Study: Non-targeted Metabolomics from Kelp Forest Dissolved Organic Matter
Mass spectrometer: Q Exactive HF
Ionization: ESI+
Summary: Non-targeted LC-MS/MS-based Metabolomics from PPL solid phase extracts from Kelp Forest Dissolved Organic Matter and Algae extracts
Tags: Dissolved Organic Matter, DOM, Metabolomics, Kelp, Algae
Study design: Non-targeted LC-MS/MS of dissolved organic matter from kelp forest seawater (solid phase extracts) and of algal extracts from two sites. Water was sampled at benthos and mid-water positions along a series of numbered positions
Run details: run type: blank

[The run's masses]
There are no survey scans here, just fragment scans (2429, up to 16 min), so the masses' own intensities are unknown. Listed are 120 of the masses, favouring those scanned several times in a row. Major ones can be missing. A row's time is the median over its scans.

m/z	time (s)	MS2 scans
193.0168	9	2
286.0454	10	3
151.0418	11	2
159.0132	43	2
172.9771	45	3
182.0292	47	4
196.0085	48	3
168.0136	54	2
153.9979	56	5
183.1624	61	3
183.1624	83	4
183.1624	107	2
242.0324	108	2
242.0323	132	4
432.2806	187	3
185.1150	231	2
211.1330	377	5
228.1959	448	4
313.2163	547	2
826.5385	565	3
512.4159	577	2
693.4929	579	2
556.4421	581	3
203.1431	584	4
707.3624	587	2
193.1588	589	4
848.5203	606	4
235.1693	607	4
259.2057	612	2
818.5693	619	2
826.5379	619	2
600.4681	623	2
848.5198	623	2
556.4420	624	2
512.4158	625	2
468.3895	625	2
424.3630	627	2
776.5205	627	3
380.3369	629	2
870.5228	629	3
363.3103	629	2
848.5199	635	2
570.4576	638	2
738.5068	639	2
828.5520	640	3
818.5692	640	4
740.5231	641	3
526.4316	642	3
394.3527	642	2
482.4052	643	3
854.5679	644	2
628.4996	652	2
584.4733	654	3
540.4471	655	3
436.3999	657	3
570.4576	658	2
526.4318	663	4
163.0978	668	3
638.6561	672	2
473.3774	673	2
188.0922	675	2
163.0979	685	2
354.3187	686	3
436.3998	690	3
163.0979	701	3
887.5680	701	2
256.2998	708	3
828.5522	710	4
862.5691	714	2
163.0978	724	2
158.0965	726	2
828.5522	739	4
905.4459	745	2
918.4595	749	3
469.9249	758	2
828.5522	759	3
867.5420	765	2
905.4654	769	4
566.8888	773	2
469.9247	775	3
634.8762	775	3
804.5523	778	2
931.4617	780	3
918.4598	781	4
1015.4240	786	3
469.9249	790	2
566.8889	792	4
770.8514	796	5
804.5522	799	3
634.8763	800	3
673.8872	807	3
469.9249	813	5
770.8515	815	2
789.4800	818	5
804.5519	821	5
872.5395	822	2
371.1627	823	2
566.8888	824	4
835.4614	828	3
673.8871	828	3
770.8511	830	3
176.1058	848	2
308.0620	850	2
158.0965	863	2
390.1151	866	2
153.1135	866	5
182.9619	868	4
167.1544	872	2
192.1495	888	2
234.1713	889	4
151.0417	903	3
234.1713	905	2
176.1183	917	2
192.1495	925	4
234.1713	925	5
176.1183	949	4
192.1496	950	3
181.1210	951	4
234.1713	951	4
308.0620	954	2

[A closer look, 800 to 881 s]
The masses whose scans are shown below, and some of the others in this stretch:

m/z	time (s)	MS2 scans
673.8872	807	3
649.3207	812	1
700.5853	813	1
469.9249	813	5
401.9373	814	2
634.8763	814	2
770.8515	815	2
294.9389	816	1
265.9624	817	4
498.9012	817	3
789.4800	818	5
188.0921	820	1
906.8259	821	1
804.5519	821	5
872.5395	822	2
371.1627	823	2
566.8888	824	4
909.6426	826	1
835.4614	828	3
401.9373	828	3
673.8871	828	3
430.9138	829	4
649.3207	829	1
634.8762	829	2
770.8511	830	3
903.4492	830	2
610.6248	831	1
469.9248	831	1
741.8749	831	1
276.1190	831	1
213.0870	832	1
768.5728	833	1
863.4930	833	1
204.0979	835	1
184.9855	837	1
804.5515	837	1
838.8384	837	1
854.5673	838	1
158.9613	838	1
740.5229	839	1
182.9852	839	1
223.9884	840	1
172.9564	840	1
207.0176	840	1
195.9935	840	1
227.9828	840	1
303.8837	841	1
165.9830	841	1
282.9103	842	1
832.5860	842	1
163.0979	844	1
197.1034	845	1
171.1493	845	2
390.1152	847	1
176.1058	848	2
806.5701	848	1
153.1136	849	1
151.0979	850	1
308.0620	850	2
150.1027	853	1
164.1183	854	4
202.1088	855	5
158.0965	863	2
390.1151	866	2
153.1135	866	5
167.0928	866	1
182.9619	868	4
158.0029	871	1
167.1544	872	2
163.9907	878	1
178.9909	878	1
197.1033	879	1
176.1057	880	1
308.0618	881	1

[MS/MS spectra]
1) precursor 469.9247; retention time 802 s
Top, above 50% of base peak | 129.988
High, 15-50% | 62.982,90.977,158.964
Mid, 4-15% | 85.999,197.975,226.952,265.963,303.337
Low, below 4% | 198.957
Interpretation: Likely inorganic or metal-containing ion. Confidence 0.80.

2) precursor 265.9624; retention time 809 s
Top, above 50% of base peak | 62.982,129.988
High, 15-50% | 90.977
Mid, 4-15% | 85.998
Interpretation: Likely inorganic or metal-containing ion. Confidence 0.80.

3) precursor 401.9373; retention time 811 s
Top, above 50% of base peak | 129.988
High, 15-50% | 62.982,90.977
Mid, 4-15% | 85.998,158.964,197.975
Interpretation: Likely inorganic or metal-containing ion. Confidence 0.80.

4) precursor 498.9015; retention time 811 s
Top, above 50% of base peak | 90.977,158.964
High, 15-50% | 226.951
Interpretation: Likely salt cluster ion. Confidence 0.96.

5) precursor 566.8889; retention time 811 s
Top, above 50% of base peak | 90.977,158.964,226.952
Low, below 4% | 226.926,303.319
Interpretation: Likely salt cluster ion. Confidence 0.80.

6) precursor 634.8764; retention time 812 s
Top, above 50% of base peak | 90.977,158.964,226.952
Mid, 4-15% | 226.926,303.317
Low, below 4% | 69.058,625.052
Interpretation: Likely salt cluster ion. Confidence 0.80.

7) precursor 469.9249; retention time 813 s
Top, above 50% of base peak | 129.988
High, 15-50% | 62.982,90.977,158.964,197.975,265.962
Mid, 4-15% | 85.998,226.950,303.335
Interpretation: Likely inorganic or metal-containing ion. Confidence 0.80.

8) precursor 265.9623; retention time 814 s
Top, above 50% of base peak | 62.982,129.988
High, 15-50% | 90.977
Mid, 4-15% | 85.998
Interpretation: Likely inorganic or metal-containing ion. Confidence 0.80.

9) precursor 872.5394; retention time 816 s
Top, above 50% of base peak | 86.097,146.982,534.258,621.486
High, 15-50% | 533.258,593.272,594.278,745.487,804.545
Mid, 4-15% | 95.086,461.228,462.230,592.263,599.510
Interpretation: Unknown.

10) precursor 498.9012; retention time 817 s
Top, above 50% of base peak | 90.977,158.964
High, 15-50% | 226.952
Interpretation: Likely salt cluster ion. Confidence 0.96.

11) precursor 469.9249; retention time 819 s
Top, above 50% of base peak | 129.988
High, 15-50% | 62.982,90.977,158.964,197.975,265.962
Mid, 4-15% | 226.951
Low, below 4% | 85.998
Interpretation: Likely inorganic or metal-containing ion. Confidence 0.80.

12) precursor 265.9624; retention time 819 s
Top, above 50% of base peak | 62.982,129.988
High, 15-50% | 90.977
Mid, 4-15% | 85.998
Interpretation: Likely inorganic or metal-containing ion. Confidence 0.80.

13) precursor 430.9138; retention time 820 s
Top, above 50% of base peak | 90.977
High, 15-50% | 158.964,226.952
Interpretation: Likely salt cluster ion. Confidence 0.84.

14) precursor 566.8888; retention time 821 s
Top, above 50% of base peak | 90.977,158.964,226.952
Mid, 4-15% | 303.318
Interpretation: Likely salt cluster ion. Confidence 0.80.

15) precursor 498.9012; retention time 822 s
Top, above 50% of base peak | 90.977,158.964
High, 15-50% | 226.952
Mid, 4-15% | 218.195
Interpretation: Likely salt cluster ion. Confidence 0.96.

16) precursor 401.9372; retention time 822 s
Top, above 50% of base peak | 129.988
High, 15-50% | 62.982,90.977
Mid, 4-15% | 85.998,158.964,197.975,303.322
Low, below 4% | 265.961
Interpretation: Likely inorganic or metal-containing ion. Confidence 0.80.

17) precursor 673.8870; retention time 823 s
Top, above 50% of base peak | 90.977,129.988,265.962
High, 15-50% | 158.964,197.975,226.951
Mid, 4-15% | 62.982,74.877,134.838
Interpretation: Likely inorganic or metal-containing ion. Confidence 0.80.

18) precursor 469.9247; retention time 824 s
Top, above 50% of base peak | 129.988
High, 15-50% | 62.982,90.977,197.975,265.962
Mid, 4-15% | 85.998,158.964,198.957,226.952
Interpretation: Likely inorganic or metal-containing ion. Confidence 0.80.

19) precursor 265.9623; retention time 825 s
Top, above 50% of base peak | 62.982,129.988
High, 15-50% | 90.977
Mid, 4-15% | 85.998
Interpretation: Likely inorganic or metal-containing ion. Confidence 0.80.

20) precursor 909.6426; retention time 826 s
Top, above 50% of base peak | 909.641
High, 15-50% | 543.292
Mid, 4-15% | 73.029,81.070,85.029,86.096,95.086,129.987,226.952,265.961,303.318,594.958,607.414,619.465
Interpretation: Not annotated.

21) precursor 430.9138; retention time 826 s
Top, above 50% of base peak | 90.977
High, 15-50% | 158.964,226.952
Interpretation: Likely salt cluster ion. Confidence 0.84.

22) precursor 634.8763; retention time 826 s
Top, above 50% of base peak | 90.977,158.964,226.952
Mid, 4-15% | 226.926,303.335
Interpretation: Likely salt cluster ion. Confidence 0.80.

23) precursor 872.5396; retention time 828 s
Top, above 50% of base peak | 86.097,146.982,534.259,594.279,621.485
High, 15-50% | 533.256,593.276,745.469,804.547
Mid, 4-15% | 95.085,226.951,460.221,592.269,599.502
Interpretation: Ion formula probably C47H80NNaO10P+. This ion alone may not settle the call. Confidence 0.76.
Annotated peaks: m/z 86.097 C5H12N+; m/z 95.085 C7H11+; m/z 146.982 C2H5NaO4P+; m/z 533.256 C28H40NO7P+•; m/z 534.259 C26H42NNaO7P+; m/z 592.269 C30H43NO9P+; m/z 599.502 C37H68NaO4+

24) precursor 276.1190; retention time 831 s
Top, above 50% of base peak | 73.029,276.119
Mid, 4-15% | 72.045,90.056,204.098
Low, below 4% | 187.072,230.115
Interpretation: Ion formula C10H18N3O6+; adduct and structure open. Confidence 0.96.
Annotated peaks: m/z 72.045 C3H6NO+; m/z 73.029 C3H5O2+; m/z 90.056 C3H8NO2+; m/z 204.098 C7H14N3O4+; m/z 276.119 C10H18N3O6+ precursor

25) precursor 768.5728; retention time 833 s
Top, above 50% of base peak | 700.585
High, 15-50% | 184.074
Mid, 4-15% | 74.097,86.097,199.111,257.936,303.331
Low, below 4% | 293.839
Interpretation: Not annotated.

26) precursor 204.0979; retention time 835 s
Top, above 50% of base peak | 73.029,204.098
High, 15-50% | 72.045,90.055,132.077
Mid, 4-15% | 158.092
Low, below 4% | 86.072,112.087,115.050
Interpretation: Ion formula probably C7H14N3O4+. Confidence 0.82.
Annotated peaks: m/z 72.045 C3H6NO+; m/z 73.029 C3H5O2+; m/z 86.072 C3H8N3+; m/z 90.055 C3H8NO2+; m/z 112.087 C5H10N3+; m/z 132.077 C4H10N3O2+; m/z 158.092 C6H12N3O2+; m/z 204.098 C7H14N3O4+ precursor

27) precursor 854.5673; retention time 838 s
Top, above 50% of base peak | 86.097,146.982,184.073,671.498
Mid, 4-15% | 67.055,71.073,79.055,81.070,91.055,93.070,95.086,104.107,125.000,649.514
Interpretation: Ion formula probably C48H82NNaO8P+. Confidence 0.90. Likely class: Glycerophospholipids. This ion alone may not settle the call.
Annotated peaks: m/z 67.055 C5H7+; m/z 79.055 C6H7+; m/z 81.070 C6H9+; m/z 86.097 C5H12N+; m/z 91.055 C7H7+; m/z 93.070 C7H9+; m/z 95.086 C7H11+; m/z 104.107 C5H14NO+; m/z 146.982 C2H5NaO4P+

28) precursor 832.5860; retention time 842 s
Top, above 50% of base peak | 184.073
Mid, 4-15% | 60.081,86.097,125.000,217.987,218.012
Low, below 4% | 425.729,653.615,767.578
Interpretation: Fragments are those of a phosphatidylcholine. Mass fits PC 40:7, C48H82NO8P, as [M+H]+. Only the total of carbons and double bonds is known.
Annotated peaks: m/z 60.081 C3H10N+; m/z 86.097 C5H12N+; m/z 125.000 C2H6O4P+; m/z 184.073 C5H15NO4P+

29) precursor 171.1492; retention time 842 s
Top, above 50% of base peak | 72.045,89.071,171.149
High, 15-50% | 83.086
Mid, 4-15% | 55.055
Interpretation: C9H19N2O+; most likely C9H18N2O as [M+H]+. No structure assigned. Confidence 0.91.
Chance of each structure for C9H18N2O [M+H]+: 3-Cyclohexyl-1,1-dimethylurea, CN(C)C(=O)NC1CCCCC1, p=0.15; something else, p=0.85
Annotated peaks: m/z 55.055 C4H7+; m/z 72.045 C3H6NO+; m/z 83.086 C6H11+; m/z 89.071 C3H9N2O+; m/z 171.149 C9H19N2O+ precursor

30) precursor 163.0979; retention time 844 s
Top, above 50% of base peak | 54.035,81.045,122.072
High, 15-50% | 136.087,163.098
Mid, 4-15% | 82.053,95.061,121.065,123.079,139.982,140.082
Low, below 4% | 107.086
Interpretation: Ion formula C8H11N4+; adduct and structure open. Confidence 1.00.
Annotated peaks: m/z 54.035 C3H4N+; m/z 81.045 C4H5N2+; m/z 95.061 C5H7N2+; m/z 122.072 C6H8N3+; m/z 136.087 C7H10N3+; m/z 163.098 C8H11N4+ precursor

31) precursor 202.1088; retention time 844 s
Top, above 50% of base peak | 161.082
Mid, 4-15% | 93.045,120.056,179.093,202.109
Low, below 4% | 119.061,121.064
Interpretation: Ion formula C10H12N5+; adduct and structure open. Confidence 0.99.
Annotated peaks: m/z 93.045 C5H5N2+; m/z 120.056 C6H6N3+; m/z 161.082 C8H9N4+; m/z 202.109 C10H12N5+ precursor

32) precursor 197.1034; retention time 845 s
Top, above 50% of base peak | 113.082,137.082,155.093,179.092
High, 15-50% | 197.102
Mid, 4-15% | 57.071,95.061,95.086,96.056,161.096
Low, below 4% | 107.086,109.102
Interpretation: C8H13N4O2+; most likely C8H12N4O2 as [M+H]+. No structure assigned. Confidence 0.99.
Annotated peaks: m/z 57.071 C4H9+; m/z 95.061 C5H7N2+; m/z 96.056 C4H6N3+; m/z 113.082 C4H9N4+; m/z 137.082 C6H9N4+; m/z 155.093 C6H11N4O+; m/z 179.092 C8H11N4O+; m/z 197.102 C8H13N4O2+ precursor

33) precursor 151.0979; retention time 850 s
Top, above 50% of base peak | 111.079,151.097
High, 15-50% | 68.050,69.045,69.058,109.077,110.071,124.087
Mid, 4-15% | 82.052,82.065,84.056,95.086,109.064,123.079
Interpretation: Ion formula C7H11N4+; adduct and structure open. Confidence 0.99.
Annotated peaks: m/z 68.050 C4H6N+; m/z 69.045 C3H5N2+; m/z 82.065 C5H8N+; m/z 84.056 C3H6N3+; m/z 109.077 C6H9N2+; m/z 110.071 C5H8N3+; m/z 123.079 C6H9N3+•; m/z 124.087 C6H10N3+; m/z 151.097 C7H11N4+ precursor

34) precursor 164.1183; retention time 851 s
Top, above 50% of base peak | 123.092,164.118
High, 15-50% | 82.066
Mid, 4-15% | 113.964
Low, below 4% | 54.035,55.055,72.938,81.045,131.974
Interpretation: Ion formula C9H14N3+; adduct and structure open. Confidence 1.00.
Annotated peaks: m/z 54.035 C3H4N+; m/z 55.055 C4H7+; m/z 82.066 C5H8N+; m/z 123.092 C7H11N2+; m/z 164.118 C9H14N3+ precursor

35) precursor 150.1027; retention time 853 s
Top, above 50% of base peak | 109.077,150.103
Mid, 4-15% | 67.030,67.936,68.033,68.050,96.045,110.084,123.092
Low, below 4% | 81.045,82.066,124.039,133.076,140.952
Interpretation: Ion formula C8H12N3+; adduct and structure open. Confidence 0.99.
Annotated peaks: m/z 67.030 C3H3N2+; m/z 68.050 C4H6N+; m/z 81.045 C4H5N2+; m/z 82.066 C5H8N+; m/z 109.077 C6H9N2+; m/z 123.092 C7H11N2+; m/z 150.103 C8H12N3+ precursor

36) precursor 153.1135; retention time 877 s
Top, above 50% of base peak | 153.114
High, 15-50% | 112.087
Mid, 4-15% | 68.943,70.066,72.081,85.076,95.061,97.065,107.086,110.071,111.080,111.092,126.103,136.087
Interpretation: Ion formula C7H13N4+; adduct and structure open. Confidence 0.99.
Annotated peaks: m/z 70.066 C4H8N+; m/z 72.081 C4H10N+; m/z 85.076 C4H9N2+; m/z 95.061 C5H7N2+; m/z 110.071 C5H8N3+; m/z 111.092 C6H11N2+; m/z 112.087 C5H10N3+; m/z 126.103 C6H12N3+; m/z 136.087 C7H10N3+; m/z 153.114 C7H13N4+ precursor

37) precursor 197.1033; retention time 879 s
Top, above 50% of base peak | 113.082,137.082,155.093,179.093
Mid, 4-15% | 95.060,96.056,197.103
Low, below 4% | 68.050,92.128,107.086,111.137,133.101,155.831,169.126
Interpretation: C8H13N4O2+; most likely C8H12N4O2 as [M+H]+. No structure assigned. Confidence 0.99.
Annotated peaks: m/z 95.060 C5H7N2+; m/z 96.056 C4H6N3+; m/z 113.082 C4H9N4+; m/z 137.082 C6H9N4+; m/z 155.093 C6H11N4O+; m/z 179.093 C8H11N4O+; m/z 197.103 C8H13N4O2+ precursor

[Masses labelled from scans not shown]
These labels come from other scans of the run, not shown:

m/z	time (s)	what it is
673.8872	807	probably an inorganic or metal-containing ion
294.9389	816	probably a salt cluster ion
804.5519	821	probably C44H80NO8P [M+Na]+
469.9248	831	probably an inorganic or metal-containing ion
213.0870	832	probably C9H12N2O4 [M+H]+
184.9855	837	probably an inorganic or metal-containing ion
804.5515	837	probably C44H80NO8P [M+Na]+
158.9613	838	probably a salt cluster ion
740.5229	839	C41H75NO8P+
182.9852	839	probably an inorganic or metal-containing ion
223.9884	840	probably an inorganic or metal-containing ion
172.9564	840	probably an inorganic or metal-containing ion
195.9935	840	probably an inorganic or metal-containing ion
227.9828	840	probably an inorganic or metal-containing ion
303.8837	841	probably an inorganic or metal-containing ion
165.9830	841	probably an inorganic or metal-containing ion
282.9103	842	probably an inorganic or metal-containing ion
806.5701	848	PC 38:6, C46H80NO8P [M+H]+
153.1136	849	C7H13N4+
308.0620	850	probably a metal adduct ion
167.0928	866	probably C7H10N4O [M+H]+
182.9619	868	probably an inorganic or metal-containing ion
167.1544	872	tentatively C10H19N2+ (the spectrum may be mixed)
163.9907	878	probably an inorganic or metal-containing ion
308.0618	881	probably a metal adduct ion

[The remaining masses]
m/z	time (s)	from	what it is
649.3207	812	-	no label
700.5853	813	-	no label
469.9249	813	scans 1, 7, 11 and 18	probably an inorganic or metal-containing ion
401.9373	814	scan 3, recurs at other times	probably an inorganic or metal-containing ion (perhaps background, or a peak's tail)
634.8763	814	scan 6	probably a salt cluster ion
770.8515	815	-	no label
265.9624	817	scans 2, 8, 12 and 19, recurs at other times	probably an inorganic or metal-containing ion (perhaps background, or a peak's tail)
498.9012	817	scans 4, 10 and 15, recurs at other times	probably a salt cluster ion (perhaps background, or a peak's tail)
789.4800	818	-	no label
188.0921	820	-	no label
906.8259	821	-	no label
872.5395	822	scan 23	tentatively C47H80NNaO10P+
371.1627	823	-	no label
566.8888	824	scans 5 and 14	probably a salt cluster ion
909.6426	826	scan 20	no label
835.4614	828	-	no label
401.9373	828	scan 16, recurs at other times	probably an inorganic or metal-containing ion (perhaps background, or a peak's tail)
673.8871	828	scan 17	probably an inorganic or metal-containing ion
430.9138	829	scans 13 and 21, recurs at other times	probably a salt cluster ion (perhaps background, or a peak's tail)
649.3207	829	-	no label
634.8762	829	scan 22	probably a salt cluster ion
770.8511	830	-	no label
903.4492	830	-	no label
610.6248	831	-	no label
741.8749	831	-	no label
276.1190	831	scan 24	C10H18N3O6+
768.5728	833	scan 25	no label
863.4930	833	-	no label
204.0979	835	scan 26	tentatively C7H14N3O4+
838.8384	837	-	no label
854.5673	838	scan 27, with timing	probably [M+Na]+ of the molecule that gives 832.5860 (PC 40:7)
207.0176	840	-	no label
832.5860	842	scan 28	PC 40:7, C48H82NO8P [M+H]+
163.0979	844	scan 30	C8H11N4+
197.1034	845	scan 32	probably C8H12N4O2 [M+H]+
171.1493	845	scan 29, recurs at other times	probably C9H18N2O [M+H]+ (perhaps background, or a peak's tail)
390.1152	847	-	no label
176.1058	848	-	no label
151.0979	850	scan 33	C7H11N4+
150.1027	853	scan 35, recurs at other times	C8H12N3+ (perhaps background, or a peak's tail)
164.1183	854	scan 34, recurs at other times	C9H14N3+ (perhaps background, or a peak's tail)
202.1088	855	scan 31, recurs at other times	C10H12N5+ (perhaps background, or a peak's tail)
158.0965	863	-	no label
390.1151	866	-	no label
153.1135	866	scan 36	C7H13N4+
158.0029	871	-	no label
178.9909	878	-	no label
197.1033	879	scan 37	probably C8H12N4O2 [M+H]+
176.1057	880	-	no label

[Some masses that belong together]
- At 842 s, 2 masses probably come from one molecule, PC 40:7 (C48H82NO8P): 832.5860 [M+H]+ and 854.5673 [M+Na]+.